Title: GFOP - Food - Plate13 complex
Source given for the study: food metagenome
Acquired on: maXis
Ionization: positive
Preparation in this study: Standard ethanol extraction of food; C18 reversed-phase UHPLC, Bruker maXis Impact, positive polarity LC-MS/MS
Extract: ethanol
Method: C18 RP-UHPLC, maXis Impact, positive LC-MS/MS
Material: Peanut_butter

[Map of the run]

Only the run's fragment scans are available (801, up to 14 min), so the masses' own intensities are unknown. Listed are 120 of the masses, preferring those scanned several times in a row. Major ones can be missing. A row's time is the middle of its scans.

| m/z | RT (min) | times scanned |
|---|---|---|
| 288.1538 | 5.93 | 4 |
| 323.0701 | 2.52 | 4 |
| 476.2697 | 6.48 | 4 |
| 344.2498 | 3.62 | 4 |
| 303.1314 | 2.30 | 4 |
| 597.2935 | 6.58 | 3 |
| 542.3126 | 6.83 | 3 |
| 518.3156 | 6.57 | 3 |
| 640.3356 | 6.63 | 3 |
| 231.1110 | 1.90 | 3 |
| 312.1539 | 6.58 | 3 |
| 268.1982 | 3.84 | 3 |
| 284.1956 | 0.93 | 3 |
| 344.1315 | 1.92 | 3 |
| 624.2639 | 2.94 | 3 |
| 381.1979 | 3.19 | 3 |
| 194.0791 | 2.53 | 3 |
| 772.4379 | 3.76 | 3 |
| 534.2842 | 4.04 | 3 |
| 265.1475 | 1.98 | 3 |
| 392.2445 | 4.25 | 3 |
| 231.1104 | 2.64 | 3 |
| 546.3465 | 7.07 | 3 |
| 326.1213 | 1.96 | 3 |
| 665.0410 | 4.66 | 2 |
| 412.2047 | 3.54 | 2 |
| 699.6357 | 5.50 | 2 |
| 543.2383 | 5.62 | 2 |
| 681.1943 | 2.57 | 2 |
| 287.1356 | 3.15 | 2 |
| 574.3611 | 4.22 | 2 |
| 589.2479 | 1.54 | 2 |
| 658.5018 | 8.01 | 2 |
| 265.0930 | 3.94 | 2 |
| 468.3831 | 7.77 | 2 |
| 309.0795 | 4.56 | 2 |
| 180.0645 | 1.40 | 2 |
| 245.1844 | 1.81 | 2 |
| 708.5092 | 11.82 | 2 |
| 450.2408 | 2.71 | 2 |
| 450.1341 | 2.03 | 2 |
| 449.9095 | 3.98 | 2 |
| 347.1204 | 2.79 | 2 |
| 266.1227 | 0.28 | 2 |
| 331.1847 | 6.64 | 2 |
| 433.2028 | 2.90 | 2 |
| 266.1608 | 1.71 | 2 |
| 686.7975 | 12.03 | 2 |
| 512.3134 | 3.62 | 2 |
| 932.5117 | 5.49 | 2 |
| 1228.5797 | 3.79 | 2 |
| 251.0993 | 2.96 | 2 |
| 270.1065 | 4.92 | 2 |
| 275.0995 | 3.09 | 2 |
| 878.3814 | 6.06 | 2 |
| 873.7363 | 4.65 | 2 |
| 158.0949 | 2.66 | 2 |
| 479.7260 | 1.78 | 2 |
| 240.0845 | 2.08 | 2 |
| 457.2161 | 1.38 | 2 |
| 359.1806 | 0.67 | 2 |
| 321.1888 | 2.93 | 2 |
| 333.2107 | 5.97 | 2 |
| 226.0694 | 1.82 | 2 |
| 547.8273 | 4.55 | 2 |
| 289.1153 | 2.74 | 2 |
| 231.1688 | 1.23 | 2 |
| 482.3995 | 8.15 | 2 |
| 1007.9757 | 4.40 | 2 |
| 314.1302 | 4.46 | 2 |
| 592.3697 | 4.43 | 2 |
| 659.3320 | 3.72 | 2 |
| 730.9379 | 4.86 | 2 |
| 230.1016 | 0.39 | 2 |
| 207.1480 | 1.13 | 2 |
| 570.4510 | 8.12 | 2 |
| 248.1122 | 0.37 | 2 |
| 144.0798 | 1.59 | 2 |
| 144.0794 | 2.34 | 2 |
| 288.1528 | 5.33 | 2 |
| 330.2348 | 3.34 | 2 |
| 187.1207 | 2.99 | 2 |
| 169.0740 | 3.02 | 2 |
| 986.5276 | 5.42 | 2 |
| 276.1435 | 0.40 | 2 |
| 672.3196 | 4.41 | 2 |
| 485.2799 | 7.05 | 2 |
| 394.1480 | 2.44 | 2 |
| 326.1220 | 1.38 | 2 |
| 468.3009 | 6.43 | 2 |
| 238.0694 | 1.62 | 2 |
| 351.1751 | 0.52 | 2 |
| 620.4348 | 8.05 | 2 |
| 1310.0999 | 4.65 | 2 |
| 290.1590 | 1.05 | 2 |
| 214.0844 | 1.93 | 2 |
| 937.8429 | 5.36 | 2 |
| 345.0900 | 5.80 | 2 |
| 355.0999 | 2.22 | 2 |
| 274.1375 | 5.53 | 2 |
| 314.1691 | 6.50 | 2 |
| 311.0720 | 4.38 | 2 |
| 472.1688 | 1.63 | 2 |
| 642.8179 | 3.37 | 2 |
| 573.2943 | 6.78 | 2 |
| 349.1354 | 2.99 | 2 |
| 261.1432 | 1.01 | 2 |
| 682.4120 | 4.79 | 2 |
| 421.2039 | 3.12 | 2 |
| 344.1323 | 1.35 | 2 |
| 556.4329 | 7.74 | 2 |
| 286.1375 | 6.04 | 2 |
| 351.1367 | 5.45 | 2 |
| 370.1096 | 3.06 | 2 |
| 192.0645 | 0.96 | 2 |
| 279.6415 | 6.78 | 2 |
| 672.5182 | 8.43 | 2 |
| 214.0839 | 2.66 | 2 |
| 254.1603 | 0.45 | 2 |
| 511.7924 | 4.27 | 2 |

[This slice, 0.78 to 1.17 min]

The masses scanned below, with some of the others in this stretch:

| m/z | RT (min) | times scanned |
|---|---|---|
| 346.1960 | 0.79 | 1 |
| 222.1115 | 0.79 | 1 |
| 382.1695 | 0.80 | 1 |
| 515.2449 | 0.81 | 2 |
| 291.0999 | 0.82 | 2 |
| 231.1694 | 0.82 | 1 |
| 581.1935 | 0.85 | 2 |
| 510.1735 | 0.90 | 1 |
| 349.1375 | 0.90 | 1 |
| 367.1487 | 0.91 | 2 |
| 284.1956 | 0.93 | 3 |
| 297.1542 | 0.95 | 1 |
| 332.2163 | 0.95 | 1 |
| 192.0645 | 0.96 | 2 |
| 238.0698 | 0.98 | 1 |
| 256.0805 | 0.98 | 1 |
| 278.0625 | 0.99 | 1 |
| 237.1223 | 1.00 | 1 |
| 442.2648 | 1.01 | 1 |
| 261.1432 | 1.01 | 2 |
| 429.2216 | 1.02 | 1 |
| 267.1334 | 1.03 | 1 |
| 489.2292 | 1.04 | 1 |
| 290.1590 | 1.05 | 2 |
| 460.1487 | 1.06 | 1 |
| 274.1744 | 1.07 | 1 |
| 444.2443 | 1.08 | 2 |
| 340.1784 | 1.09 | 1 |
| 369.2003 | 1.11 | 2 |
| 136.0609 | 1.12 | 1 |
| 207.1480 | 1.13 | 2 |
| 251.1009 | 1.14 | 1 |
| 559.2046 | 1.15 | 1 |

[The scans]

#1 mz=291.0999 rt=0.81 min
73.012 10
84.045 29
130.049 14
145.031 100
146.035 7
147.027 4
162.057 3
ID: Neutral formula C11H18N2O5S ([M+H]+); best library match Glutamyl-S-allylcysteine, SMILES C(=O)(O)C(CSCC=C)NC(=O)CCC(N)C(=O)O. Belongs to Carboxylic acids and derivatives.
Fragment ions:
m/z 73.012 C3H5S+
m/z 84.045 C4H6NO+
m/z 130.049 C5H8NO3+
m/z 145.031 C6H9O2S+
m/z 162.057 C6H12NO2S+

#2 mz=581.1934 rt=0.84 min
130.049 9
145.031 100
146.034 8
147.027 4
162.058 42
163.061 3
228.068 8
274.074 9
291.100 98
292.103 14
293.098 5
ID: Comes out with scan 1, and the two masses fit one molecule, C11H18N2O5S, as [M+H]+ there and [2M+H]+ here. So this ion is probably C22H37N4O10S2+.
Fragment ions:
m/z 130.049 C5H8NO3+
m/z 145.031 C6H9O2S+
m/z 162.058 C6H12NO2S+

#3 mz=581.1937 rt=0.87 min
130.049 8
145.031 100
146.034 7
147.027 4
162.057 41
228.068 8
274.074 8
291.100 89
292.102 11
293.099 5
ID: Elutes with scan 1, and the two masses fit one molecule, C11H18N2O5S, as [M+H]+ there and [2M+H]+ here. So this ion is probably C22H37N4O10S2+.
Fragment ions:
m/z 130.049 C5H8NO3+
m/z 145.031 C6H9O2S+
m/z 162.057 C6H12NO2S+

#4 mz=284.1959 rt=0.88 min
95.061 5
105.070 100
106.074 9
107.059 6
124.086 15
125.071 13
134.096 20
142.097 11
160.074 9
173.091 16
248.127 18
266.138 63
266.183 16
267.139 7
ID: Likely formula C14H25N3O3 ([M+H]+, ion C14H26N3O3+). (p = 0.74).
Fragment ions:
m/z 95.061 C5H7N2+
m/z 105.070 C8H9+
m/z 107.059 C6H7N2+
m/z 124.086 C6H10N3+
m/z 125.071 C6H9N2O+
m/z 134.096 C9H12N+
m/z 142.097 C6H12N3O+
m/z 173.091 C7H13N2O3+
m/z 266.183 C14H24N3O2+ (loss of H2O)

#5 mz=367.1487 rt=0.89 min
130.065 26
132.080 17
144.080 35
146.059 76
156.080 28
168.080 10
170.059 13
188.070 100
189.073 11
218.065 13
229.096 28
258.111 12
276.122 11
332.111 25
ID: 1-beta-D-Glucopyranosyl-L-tryptophan, C17H22N2O7, [M+H]+, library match (level 2). SMILES NC(Cc1cn(C2OC(CO)C(O)C(O)C2O)c2ccccc12)C(=O)O. Compound class: Nucleosides, nucleotides, and analogues > Nucleoside and nucleotide analogues.
Fragment ions:
m/z 130.065 C9H8N+ indolylmethyl (quinolinium)
m/z 132.080 C9H10N+
m/z 144.080 C10H10N+
m/z 146.059 C9H8NO+
m/z 156.080 C11H10N+
m/z 168.080 C12H10N+
m/z 170.059 C11H8NO+
m/z 188.070 C11H10NO2+
m/z 218.065 C8H12NO6+
m/z 229.096 C13H13N2O2+
m/z 258.111 C15H16NO3+
m/z 276.122 C15H18NO4+ (loss of C2H5NO3)
m/z 332.111 C17H18NO6+ (loss of H2O + NH3)

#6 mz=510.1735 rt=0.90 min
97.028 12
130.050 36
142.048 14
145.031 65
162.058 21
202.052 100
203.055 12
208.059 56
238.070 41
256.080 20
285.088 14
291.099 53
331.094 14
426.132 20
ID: Probably not a sample metabolite as such: calcium adduct ion, CaC18H34N2O12+. (p = 0.55)

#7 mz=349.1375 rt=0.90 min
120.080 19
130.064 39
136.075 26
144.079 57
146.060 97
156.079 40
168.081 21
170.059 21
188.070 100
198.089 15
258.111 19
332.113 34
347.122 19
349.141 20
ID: Comes out with scan 5, and the two masses fit one molecule, C17H22N2O7, as [M+H]+ there and [M+H-H2O]+ here. That would make the ion C17H21N2O6+.
Fragment ions:
m/z 130.064 C9H8N+
m/z 144.079 C10H10N+
m/z 146.060 C9H8NO+
m/z 156.079 C11H10N+
m/z 168.081 C12H10N+
m/z 170.059 C11H8NO+
m/z 188.070 C11H10NO2+
m/z 198.089 C13H12NO+
m/z 258.111 C15H16NO3+ (loss of C2H5NO3)
m/z 332.113 C17H18NO6+ (loss of NH3)
m/z 349.141 C17H21N2O6+ precursor

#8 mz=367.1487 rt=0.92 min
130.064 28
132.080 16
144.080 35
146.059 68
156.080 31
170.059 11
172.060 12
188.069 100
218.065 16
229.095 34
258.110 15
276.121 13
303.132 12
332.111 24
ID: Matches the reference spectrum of 1-beta-D-Glucopyranosyl-L-tryptophan. Formula C17H22N2O7, ion [M+H]+, structure C(=O)(O)C(N)Cc1cn(C2OC(CO)C(O)C(O)C2O)c2ccccc12. Compound class: Nucleoside and nucleotide analogues.
Fragment ions:
m/z 130.064 C9H8N+ indolylmethyl (quinolinium)
m/z 132.080 C9H10N+
m/z 144.080 C10H10N+
m/z 146.059 C9H8NO+
m/z 156.080 C11H10N+
m/z 170.059 C11H8NO+
m/z 172.060 C7H10NO4+
m/z 188.069 C11H10NO2+
m/z 218.065 C8H12NO6+
m/z 229.095 C13H13N2O2+
m/z 258.110 C15H16NO3+
m/z 276.121 C15H18NO4+ (loss of C2H5NO3)
m/z 303.132 C16H19N2O4+ (loss of CH2O2 + H2O)
m/z 332.111 C17H18NO6+ (loss of H2O + NH3)

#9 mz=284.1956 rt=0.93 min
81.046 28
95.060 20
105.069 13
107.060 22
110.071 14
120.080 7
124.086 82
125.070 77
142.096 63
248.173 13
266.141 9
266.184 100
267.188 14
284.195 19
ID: Likely formula C14H25N3O3 ([M+H]+, ion C14H26N3O3+). (p = 0.97).
Fragment ions:
m/z 81.046 C4H5N2+
m/z 95.060 C5H7N2+
m/z 105.069 C8H9+
m/z 107.060 C6H7N2+
m/z 110.071 C5H8N3+
m/z 120.080 C8H10N+
m/z 124.086 C6H10N3+
m/z 125.070 C6H9N2O+
m/z 142.096 C6H12N3O+
m/z 248.173 C14H22N3O+ (loss of 2 H2O)
m/z 266.184 C14H24N3O2+ (loss of H2O)
m/z 284.195 C14H26N3O3+ precursor
Candidates for C14H25N3O3 [M+H]+, with the chance of each:
CCCCCC(O)CC(=O)NC(CO)Cc1cnc[nH]1 (in silico) (7%)
CCC(O)CCCCC(=O)NC(CO)Cc1cnc[nH]1 (in silico) (3%)
O=C(CCCCCCCO)NC(CO)Cc1cnc[nH]1 (in silico) (3%)
other (87%)

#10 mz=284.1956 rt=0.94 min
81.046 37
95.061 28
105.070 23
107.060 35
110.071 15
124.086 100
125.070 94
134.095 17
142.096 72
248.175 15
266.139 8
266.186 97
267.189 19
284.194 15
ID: Likely formula C14H25N3O3 ([M+H]+, ion C14H26N3O3+). (p = 0.96).
Fragment ions:
m/z 81.046 C4H5N2+
m/z 95.061 C5H7N2+
m/z 105.070 C8H9+
m/z 107.060 C6H7N2+
m/z 110.071 C5H8N3+
m/z 124.086 C6H10N3+
m/z 125.070 C6H9N2O+
m/z 134.095 C9H12N+
m/z 142.096 C6H12N3O+
m/z 248.175 C14H22N3O+ (loss of 2 H2O)
m/z 266.186 C14H24N3O2+ (loss of H2O)
m/z 284.194 C14H26N3O3+ precursor
Candidates for C14H25N3O3 [M+H]+, with the chance of each:
CCCCCC(O)CC(=O)NC(CO)Cc1cnc[nH]1 (in silico) (7%)
CCC(O)CCCCC(=O)NC(CO)Cc1cnc[nH]1 (in silico) (3%)
O=C(CCCCCCCO)NC(CO)Cc1cnc[nH]1 (in silico) (3%)
other (87%)

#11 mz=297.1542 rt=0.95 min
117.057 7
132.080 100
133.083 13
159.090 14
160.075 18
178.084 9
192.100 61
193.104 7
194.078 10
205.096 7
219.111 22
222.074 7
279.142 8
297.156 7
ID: Formula candidates: C13H21N4O4+ 0.71. If right, neutral C13H20N4O4, [M+H]+. Under C13H21N4O4+: fragment formulas: 279.142 C13H19N4O3+, 222.074 C11H12NO4+, 219.111 C12H15N2O2+, 205.096 C11H13N2O2+, 192.100 C11H14NO2+, 160.075 C10H10NO+, 159.090 C10H11N2+, 132.080 C9H10N+. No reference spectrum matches.

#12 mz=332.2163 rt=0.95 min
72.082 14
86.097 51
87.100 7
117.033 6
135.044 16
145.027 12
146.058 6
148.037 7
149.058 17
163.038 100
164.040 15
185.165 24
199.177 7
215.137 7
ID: By mass alone: 86.097 C5H12N+, 72.082 C4H10N+. Possible markers: 86.097 (leucine or isoleucine immonium). No confident formula. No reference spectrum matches.

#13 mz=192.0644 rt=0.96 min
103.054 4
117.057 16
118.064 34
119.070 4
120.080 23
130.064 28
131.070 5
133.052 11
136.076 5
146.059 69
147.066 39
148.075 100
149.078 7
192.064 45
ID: Ion formula C10H10NO3+; adduct and structure open. (p = 1.00).
Fragment ions:
m/z 103.054 C8H7+ (loss of C2H3NO3)
m/z 118.064 C8H8N+ (loss of C2H2O3)
m/z 120.080 C8H10N+ (loss of C2O3)
m/z 130.064 C9H8N+ (loss of CH2O3)
m/z 136.076 C8H10NO+ (loss of C2O2)
m/z 146.059 C9H8NO+ (loss of CH2O2)
m/z 148.075 C9H10NO+ (loss of CO2)
m/z 192.064 C10H10NO3+ precursor

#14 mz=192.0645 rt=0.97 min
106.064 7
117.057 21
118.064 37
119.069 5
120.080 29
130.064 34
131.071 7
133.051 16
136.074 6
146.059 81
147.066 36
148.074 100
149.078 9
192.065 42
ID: Ion formula C10H10NO3+; adduct and structure open. (p = 1.00).
Fragment ions:
m/z 106.064 C7H8N+ (loss of C3H2O3)
m/z 118.064 C8H8N+ (loss of C2H2O3)
m/z 120.080 C8H10N+ (loss of C2O3)
m/z 130.064 C9H8N+ (loss of CH2O3)
m/z 136.074 C8H10NO+ (loss of C2O2)
m/z 146.059 C9H8NO+ (loss of CH2O2)
m/z 148.074 C9H10NO+ (loss of CO2)
m/z 192.065 C10H10NO3+ precursor

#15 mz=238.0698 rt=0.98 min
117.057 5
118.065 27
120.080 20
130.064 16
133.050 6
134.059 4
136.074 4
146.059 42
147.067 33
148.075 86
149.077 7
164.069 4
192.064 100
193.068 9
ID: Ion formula C11H12NO5+; adduct and structure open. (p = 1.00).
Fragment ions:
m/z 118.065 C8H8N+
m/z 120.080 C8H10N+
m/z 130.064 C9H8N+
m/z 133.050 C5H9O4+
m/z 146.059 C9H8NO+ (loss of C2H4O4)
m/z 148.075 C9H10NO+ (loss of C2H2O4)
m/z 192.064 C10H10NO3+ (loss of CH2O2)

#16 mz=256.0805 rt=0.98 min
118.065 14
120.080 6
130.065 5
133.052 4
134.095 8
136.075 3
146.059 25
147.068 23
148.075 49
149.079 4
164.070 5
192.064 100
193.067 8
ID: Ion formula C11H14NO6+; adduct and structure open. (p = 0.91).
Fragment ions:
m/z 118.065 C8H8N+
m/z 120.080 C8H10N+
m/z 130.065 C9H8N+
m/z 134.095 C9H12N+
m/z 146.059 C9H8NO+
m/z 148.075 C9H10NO+
m/z 164.070 C9H10NO2+ (loss of C2H4O4)
m/z 192.064 C10H10NO3+ (loss of CH2O2 + H2O)

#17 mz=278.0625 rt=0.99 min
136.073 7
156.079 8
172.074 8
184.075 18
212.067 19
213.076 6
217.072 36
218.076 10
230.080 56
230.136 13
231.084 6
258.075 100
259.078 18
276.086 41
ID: Best ion formula, uncertain: C11H13NNaO6+. This ion alone may not settle the call. Much of the strong signal is not assigned to this ion.

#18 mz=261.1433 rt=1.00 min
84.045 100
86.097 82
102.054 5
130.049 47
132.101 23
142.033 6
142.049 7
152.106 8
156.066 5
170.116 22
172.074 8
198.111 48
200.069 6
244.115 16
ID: [M+H]+ of C11H20N2O5. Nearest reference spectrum gamma-Glutamylleucine, OC(=O)C(N)CCC(O)=NC(CC(C)C)C(=O)O; the fit is partial, so an isomer is as likely. Compound class: Organic acids and derivatives / Carboxylic acids and derivatives.
Fragment ions:
m/z 84.045 C4H6NO+
m/z 86.097 C5H12N+
m/z 130.049 C5H8NO3+
m/z 132.101 C6H14NO2+
m/z 142.049 C6H8NO3+
m/z 152.106 C9H14NO+
m/z 170.116 C9H16NO2+ (loss of C2H5NO3)
m/z 198.111 C10H16NO3+ (loss of CH5NO2)
m/z 244.115 C11H18NO5+ (loss of NH3)

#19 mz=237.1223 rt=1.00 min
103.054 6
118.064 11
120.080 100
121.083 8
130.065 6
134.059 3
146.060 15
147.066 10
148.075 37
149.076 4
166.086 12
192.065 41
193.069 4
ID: Ion formula C12H17N2O3+; adduct and structure open. (p = 1.00).
Fragment ions:
m/z 103.054 C8H7+
m/z 118.064 C8H8N+
m/z 120.080 C8H10N+
m/z 130.065 C9H8N+
m/z 146.060 C9H8NO+ (loss of C3H9NO2)
m/z 148.075 C9H10NO+ (loss of C3H7NO2)
m/z 166.086 C9H12NO2+ (loss of C3H5NO)
m/z 192.065 C10H10NO3+ (loss of C2H7N)

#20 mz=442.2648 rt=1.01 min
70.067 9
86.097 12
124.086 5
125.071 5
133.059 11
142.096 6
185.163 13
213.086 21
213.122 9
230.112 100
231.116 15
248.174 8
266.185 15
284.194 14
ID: Likely formula C20H35N5O6 ([M+H]+, ion C20H36N5O6+). A better scan would help confirm this. (p = 0.82).
Fragment ions:
m/z 70.067 C4H8N+
m/z 86.097 C5H12N+
m/z 124.086 C6H10N3+
m/z 125.071 C6H9N2O+
m/z 133.059 C4H9N2O3+
m/z 142.096 C6H12N3O+
m/z 185.163 C10H21N2O+
m/z 213.086 C9H13N2O4+
m/z 213.122 C10H17N2O3+
m/z 230.112 C9H16N3O4+
m/z 248.174 C14H22N3O+
m/z 266.185 C14H24N3O2+

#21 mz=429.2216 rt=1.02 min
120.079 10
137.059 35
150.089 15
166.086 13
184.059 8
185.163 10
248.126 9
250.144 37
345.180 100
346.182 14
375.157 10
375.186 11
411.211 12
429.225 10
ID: Neutral losses: H2O to 411.211. Formula candidates: C20H33N2O8+ 0.46. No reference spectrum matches.

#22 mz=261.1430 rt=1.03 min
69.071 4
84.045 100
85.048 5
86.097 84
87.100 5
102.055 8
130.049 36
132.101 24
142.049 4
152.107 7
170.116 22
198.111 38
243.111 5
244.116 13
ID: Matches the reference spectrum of gamma-Glutamylleucine. Formula C11H20N2O5, ion [M+H]+, structure CC(C)CC(N=C(O)CCC(N)C(=O)O)C(=O)O. Stereochemistry is not determined. Compound class: Carboxylic acids and derivatives.
Fragment ions:
m/z 84.045 C4H6NO+
m/z 86.097 C5H12N+
m/z 130.049 C5H8NO3+
m/z 132.101 C6H14NO2+
m/z 142.049 C6H8NO3+
m/z 152.107 C9H14NO+
m/z 170.116 C9H16NO2+ (loss of C2H5NO3)
m/z 198.111 C10H16NO3+ (loss of CH5NO2)

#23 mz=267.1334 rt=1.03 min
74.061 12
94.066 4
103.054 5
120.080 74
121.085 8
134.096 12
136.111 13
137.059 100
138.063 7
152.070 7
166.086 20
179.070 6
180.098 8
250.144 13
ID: Best ion formula, uncertain: C13H19N2O4+. The call may need more than this one scan. (p = 0.52).
Fragment ions:
m/z 74.061 C3H8NO+
m/z 94.066 C6H8N+
m/z 103.054 C8H7+
m/z 120.080 C8H10N+
m/z 134.096 C9H12N+
m/z 136.111 C9H14N+
m/z 137.059 C8H9O2+
m/z 152.070 C8H10NO2+
m/z 166.086 C9H12NO2+
m/z 179.070 C10H11O3+ (loss of C3H8N2O)

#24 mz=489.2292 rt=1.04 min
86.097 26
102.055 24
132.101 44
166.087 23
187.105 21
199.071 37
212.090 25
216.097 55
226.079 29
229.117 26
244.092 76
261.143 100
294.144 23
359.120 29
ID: [M+H]+ of C19H32N6O9; a weak lead is CCC(C)C(NC(=O)C(CC(N)=O)NC(=O)C(CCC(=O)O)NC(=O)C(N)CC(N)=O)C(=O)O or something close to it. (p = 0.51).
Fragment ions:
m/z 86.097 C5H12N+
m/z 102.055 C4H8NO2+
m/z 132.101 C6H14NO2+
m/z 166.087 C9H12NO2+
m/z 216.097 C8H14N3O4+
m/z 244.092 C9H14N3O5+
m/z 294.144 C14H20N3O4+
Candidates for C19H32N6O9 [M+H]+, with the chance of each:
CCC(C)C(NC(=O)C(CC(N)=O)NC(=O)C(CCC(=O)O)NC(=O)C(N)CC(N)=O)C(=O)O (25%)
CC(C)CC(NC(=O)C(CC(N)=O)NC(=O)C(CCC(=O)O)NC(=O)C(N)CC(N)=O)C(=O)O (in silico) (8%)
other (67%)

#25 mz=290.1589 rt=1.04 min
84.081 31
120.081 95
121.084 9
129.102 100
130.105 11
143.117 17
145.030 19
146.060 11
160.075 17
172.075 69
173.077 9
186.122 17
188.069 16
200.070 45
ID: By mass alone: 120.081 C8H10N+, 84.081 C5H10N+. Possible markers: 120.081 (phenylalanine immonium), 84.081 (lysine or pipecolate immonium). No confident formula. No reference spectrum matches.

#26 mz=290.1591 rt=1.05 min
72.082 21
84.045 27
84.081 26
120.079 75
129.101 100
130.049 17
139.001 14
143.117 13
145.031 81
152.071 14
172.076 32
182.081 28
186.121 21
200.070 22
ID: By mass alone: 84.081 C5H10N+, 84.045 C4H6NO+, 72.082 C4H10N+. Possible markers: 84.081 (lysine or pipecolate immonium), 84.045 (glutamate or glutamine fragment). No confident formula. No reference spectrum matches.

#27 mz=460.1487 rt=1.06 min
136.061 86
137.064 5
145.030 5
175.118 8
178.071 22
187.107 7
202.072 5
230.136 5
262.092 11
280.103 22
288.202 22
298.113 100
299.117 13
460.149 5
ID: Likely formula C17H25N5O8S ([M+H]+, ion C17H26N5O8S+). (p = 0.90).
Fragment ions:
m/z 145.030 C6H9O2S+
m/z 175.118 C6H15N4O2+
m/z 187.107 C8H15N2O3+
m/z 460.149 C17H26N5O8S+ precursor
Candidates for C17H25N5O8S [M+H]+, with the chance of each:
CSCC1OC(n2cnc3c(NCC(=O)C(O)C(O)C(O)CO)ncnc32)C(O)C1O (in silico) (20%)
other (80%)

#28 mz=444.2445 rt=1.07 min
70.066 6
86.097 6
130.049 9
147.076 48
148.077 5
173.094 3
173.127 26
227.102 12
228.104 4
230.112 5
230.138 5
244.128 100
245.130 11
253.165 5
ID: Likely formula C19H33N5O7 ([M+H]+, ion C19H34N5O7+). (p = 0.97).
Fragment ions:
m/z 70.066 C4H8N+
m/z 86.097 C5H12N+
m/z 130.049 C5H8NO3+
m/z 147.076 C5H11N2O3+
m/z 173.127 C8H17N2O2+
m/z 227.102 C10H15N2O4+
m/z 230.112 C9H16N3O4+
m/z 244.128 C10H18N3O4+
Candidates for C19H33N5O7 [M+H]+, with the chance of each:
CCC(C)C(NC(=O)C(N)CO)C(=O)N1CCCC1C(=O)NC(CCC(N)=O)C(=O)O (in silico) (13%)
CC(C)CC(NC(=O)C(N)CO)C(=O)N1CCCC1C(=O)NC(CCC(N)=O)C(=O)O (in silico) (6%)
other (81%)

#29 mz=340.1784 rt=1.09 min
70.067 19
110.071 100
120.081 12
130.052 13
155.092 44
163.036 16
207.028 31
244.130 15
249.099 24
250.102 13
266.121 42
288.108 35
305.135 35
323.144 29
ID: No confident formula. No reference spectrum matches.

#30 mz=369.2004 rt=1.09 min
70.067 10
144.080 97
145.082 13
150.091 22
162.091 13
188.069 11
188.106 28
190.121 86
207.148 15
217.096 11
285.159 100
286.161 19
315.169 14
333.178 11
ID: Likely formula C18H28N2O6 ([M+H]+, ion C18H29N2O6+). (p = 0.94).
Fragment ions:
m/z 144.080 C10H10N+
m/z 150.091 C9H12NO+
m/z 162.091 C10H12NO+
m/z 188.069 C11H10NO2+
m/z 188.106 C12H14NO+
m/z 190.121 C12H16NO+
m/z 207.148 C12H19N2O+
m/z 285.159 C17H21N2O2+
m/z 315.169 C18H23N2O3+ (loss of 3 H2O)
m/z 333.178 C18H25N2O4+ (loss of 2 H2O)
Candidates for C18H28N2O6 [M+H]+, with the chance of each:
O=C(Cc1ccccc1)NCCCCNCC(=O)C(O)C(O)C(O)CO (in silico) (19%)
other (81%)

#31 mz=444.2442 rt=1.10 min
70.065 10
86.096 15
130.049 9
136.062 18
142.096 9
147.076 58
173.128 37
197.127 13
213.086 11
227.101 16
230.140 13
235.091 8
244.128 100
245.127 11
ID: Likely formula C19H33N5O7 ([M+H]+, ion C19H34N5O7+). A better scan would help confirm this. (p = 0.93).
Fragment ions:
m/z 70.065 C4H8N+
m/z 86.096 C5H12N+
m/z 130.049 C5H8NO3+
m/z 142.096 C6H12N3O+
m/z 147.076 C5H11N2O3+
m/z 173.128 C8H17N2O2+
m/z 197.127 C10H17N2O2+
m/z 213.086 C9H13N2O4+
m/z 227.101 C10H15N2O4+
m/z 235.091 C8H15N2O6+
m/z 244.128 C10H18N3O4+
Candidates for C19H33N5O7 [M+H]+, with the chance of each:
CCC(C)C(NC(=O)C(N)CO)C(=O)N1CCCC1C(=O)NC(CCC(N)=O)C(=O)O (in silico) (11%)
CC(C)CC(NC(=O)C(N)CO)C(=O)N1CCCC1C(=O)NC(CCC(N)=O)C(=O)O (in silico) (6%)
other (83%)

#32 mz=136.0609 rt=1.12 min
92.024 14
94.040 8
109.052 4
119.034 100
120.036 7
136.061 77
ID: Ion formula C5H6N5+; adduct and structure open. (p = 1.00). Likely class: Imidazopyrimidines.
Fragment ions:
m/z 92.024 C4H2N3+ (loss of CH4N2)
m/z 94.040 C4H4N3+ (loss of CH2N2)
m/z 119.034 C5H3N4+ (loss of NH3)
m/z 136.061 C5H6N5+ precursor

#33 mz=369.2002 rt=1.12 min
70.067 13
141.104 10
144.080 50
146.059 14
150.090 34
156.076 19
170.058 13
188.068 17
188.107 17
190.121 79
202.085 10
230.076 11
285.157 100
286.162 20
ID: Likely formula C18H28N2O6 ([M+H]+, ion C18H29N2O6+). (p = 0.93).
Fragment ions:
m/z 144.080 C10H10N+
m/z 146.059 C9H8NO+
m/z 150.090 C9H12NO+
m/z 170.058 C11H8NO+
m/z 188.068 C11H10NO2+
m/z 188.107 C12H14NO+
m/z 190.121 C12H16NO+
m/z 202.085 C12H12NO2+
m/z 285.157 C17H21N2O2+
Candidates for C18H28N2O6 [M+H]+, with the chance of each:
O=C(Cc1ccccc1)NCCCCNCC(=O)C(O)C(O)C(O)CO (in silico) (19%)
other (81%)

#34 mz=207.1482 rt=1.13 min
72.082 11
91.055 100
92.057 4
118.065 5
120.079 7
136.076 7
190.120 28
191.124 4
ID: Likely formula C12H18N2O ([M+H]+, ion C12H19N2O+). (p = 1.00). Likely class: Benzene and substituted derivatives.
Fragment ions:
m/z 72.082 C4H10N+
m/z 91.055 C7H7+
m/z 118.065 C8H8N+ (loss of C4H11NO)
m/z 120.079 C8H10N+ (loss of C4H9NO)
m/z 136.076 C8H10NO+ (loss of C4H9N)
m/z 190.120 C12H16NO+ (loss of NH3)
Candidates for C12H18N2O [M+H]+, with the chance of each:
N-(4-aminobutyl)-2-phenylacetamide, NCCCCNC(=O)Cc1ccccc1 (in silico) (21%)
other (79%)

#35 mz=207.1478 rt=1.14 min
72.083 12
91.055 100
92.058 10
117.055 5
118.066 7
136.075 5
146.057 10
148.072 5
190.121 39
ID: Likely formula C12H18N2O ([M+H]+, ion C12H19N2O+). (p = 0.99). Likely class: Benzene and substituted derivatives.
Fragment ions:
m/z 91.055 C7H7+
m/z 118.066 C8H8N+ (loss of C4H11NO)
m/z 136.075 C8H10NO+ (loss of C4H9N)
m/z 190.121 C12H16NO+ (loss of NH3)
Candidates for C12H18N2O [M+H]+, with the chance of each:
N-(4-aminobutyl)-2-phenylacetamide, NCCCCNC(=O)Cc1ccccc1 (in silico) (21%)
other (79%)

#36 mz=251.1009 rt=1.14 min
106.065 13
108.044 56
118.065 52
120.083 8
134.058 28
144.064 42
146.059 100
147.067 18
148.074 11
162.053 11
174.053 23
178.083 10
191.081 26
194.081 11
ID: Best ion formula, uncertain: C12H15N2O4+. (p = 0.59).
Fragment ions:
m/z 106.065 C7H8N+
m/z 108.044 C6H6NO+
m/z 118.065 C8H8N+
m/z 134.058 C8H8NO+
m/z 144.064 C6H10NO3+
m/z 146.059 C9H8NO+
m/z 148.074 C9H10NO+
m/z 162.053 C9H8NO2+ (loss of C3H7NO2)
m/z 174.053 C10H8NO2+ (loss of C2H7NO2)
m/z 191.081 C10H11N2O2+ (loss of C2H4O2)
m/z 194.081 C10H12NO3+ (loss of C2H3NO)

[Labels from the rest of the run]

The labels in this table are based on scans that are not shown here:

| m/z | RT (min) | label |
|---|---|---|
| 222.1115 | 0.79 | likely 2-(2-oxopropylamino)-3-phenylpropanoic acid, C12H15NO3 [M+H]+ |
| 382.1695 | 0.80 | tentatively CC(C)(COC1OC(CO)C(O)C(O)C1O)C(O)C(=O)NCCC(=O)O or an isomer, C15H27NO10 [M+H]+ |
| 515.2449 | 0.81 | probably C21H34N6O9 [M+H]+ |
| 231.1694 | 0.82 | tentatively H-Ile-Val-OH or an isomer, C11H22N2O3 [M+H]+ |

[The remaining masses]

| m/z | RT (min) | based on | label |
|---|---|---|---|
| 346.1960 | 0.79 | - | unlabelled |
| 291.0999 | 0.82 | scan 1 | putatively Glutamyl-S-allylcysteine, C11H18N2O5S [M+H]+ |
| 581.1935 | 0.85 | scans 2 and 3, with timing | probably [2M+H]+ of the molecule that gives 291.0999 (putatively Glutamyl-S-allylcysteine) |
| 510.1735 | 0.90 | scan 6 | probably a calcium adduct ion |
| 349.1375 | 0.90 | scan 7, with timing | probably [M+H-H2O]+ of the molecule that gives 367.1487 (putatively 1-beta-D-Glucopyranosyl-L-tryptophan) |
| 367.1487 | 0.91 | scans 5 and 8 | putatively 1-beta-D-Glucopyranosyl-L-tryptophan, C17H22N2O7 [M+H]+ |
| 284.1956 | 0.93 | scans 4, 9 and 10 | probably C14H25N3O3 [M+H]+ |
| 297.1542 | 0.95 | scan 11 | unlabelled |
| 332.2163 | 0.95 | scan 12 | unlabelled |
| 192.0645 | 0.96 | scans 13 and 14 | C10H10NO3+ |
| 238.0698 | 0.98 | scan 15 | C11H12NO5+ |
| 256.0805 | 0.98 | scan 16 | C11H14NO6+ |
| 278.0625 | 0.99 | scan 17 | tentatively C11H13NNaO6+ (the spectrum may be mixed) |
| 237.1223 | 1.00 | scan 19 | C12H17N2O3+ |
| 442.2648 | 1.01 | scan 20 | probably C20H35N5O6 [M+H]+ |
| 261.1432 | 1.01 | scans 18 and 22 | putatively gamma-Glutamylleucine or an isomer, C11H20N2O5 [M+H]+ |
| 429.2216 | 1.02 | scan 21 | unlabelled |
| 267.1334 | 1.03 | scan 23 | tentatively C13H19N2O4+ |
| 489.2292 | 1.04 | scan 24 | tentatively CCC(C)C(NC(=O)C(CC(N)=O)NC(=O)C(CCC(=O)O)NC(=O)C(N)CC(N)=O)C(=O)O or an isomer, C19H32N6O9 [M+H]+ |
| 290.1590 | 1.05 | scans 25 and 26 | unlabelled |
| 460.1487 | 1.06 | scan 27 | probably C17H25N5O8S [M+H]+ |
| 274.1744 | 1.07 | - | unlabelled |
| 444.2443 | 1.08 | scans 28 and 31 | probably C19H33N5O7 [M+H]+ |
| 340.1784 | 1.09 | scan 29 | unlabelled |
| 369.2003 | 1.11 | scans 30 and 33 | probably C18H28N2O6 [M+H]+ |
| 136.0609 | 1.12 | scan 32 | C5H6N5+ |
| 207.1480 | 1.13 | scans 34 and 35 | probably C12H18N2O [M+H]+ |
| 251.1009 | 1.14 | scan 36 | tentatively C12H15N2O4+ |
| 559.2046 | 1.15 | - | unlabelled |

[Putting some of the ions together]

- At 0.82 min, 2 masses probably come from one molecule, putatively Glutamyl-S-allylcysteine (C11H18N2O5S): 291.0999 [M+H]+ and 581.1935 [2M+H]+.
- At 0.91 min, 2 masses probably come from one molecule, putatively 1-beta-D-Glucopyranosyl-L-tryptophan (C17H22N2O7): 367.1487 [M+H]+ and 349.1375 [M+H-H2O]+.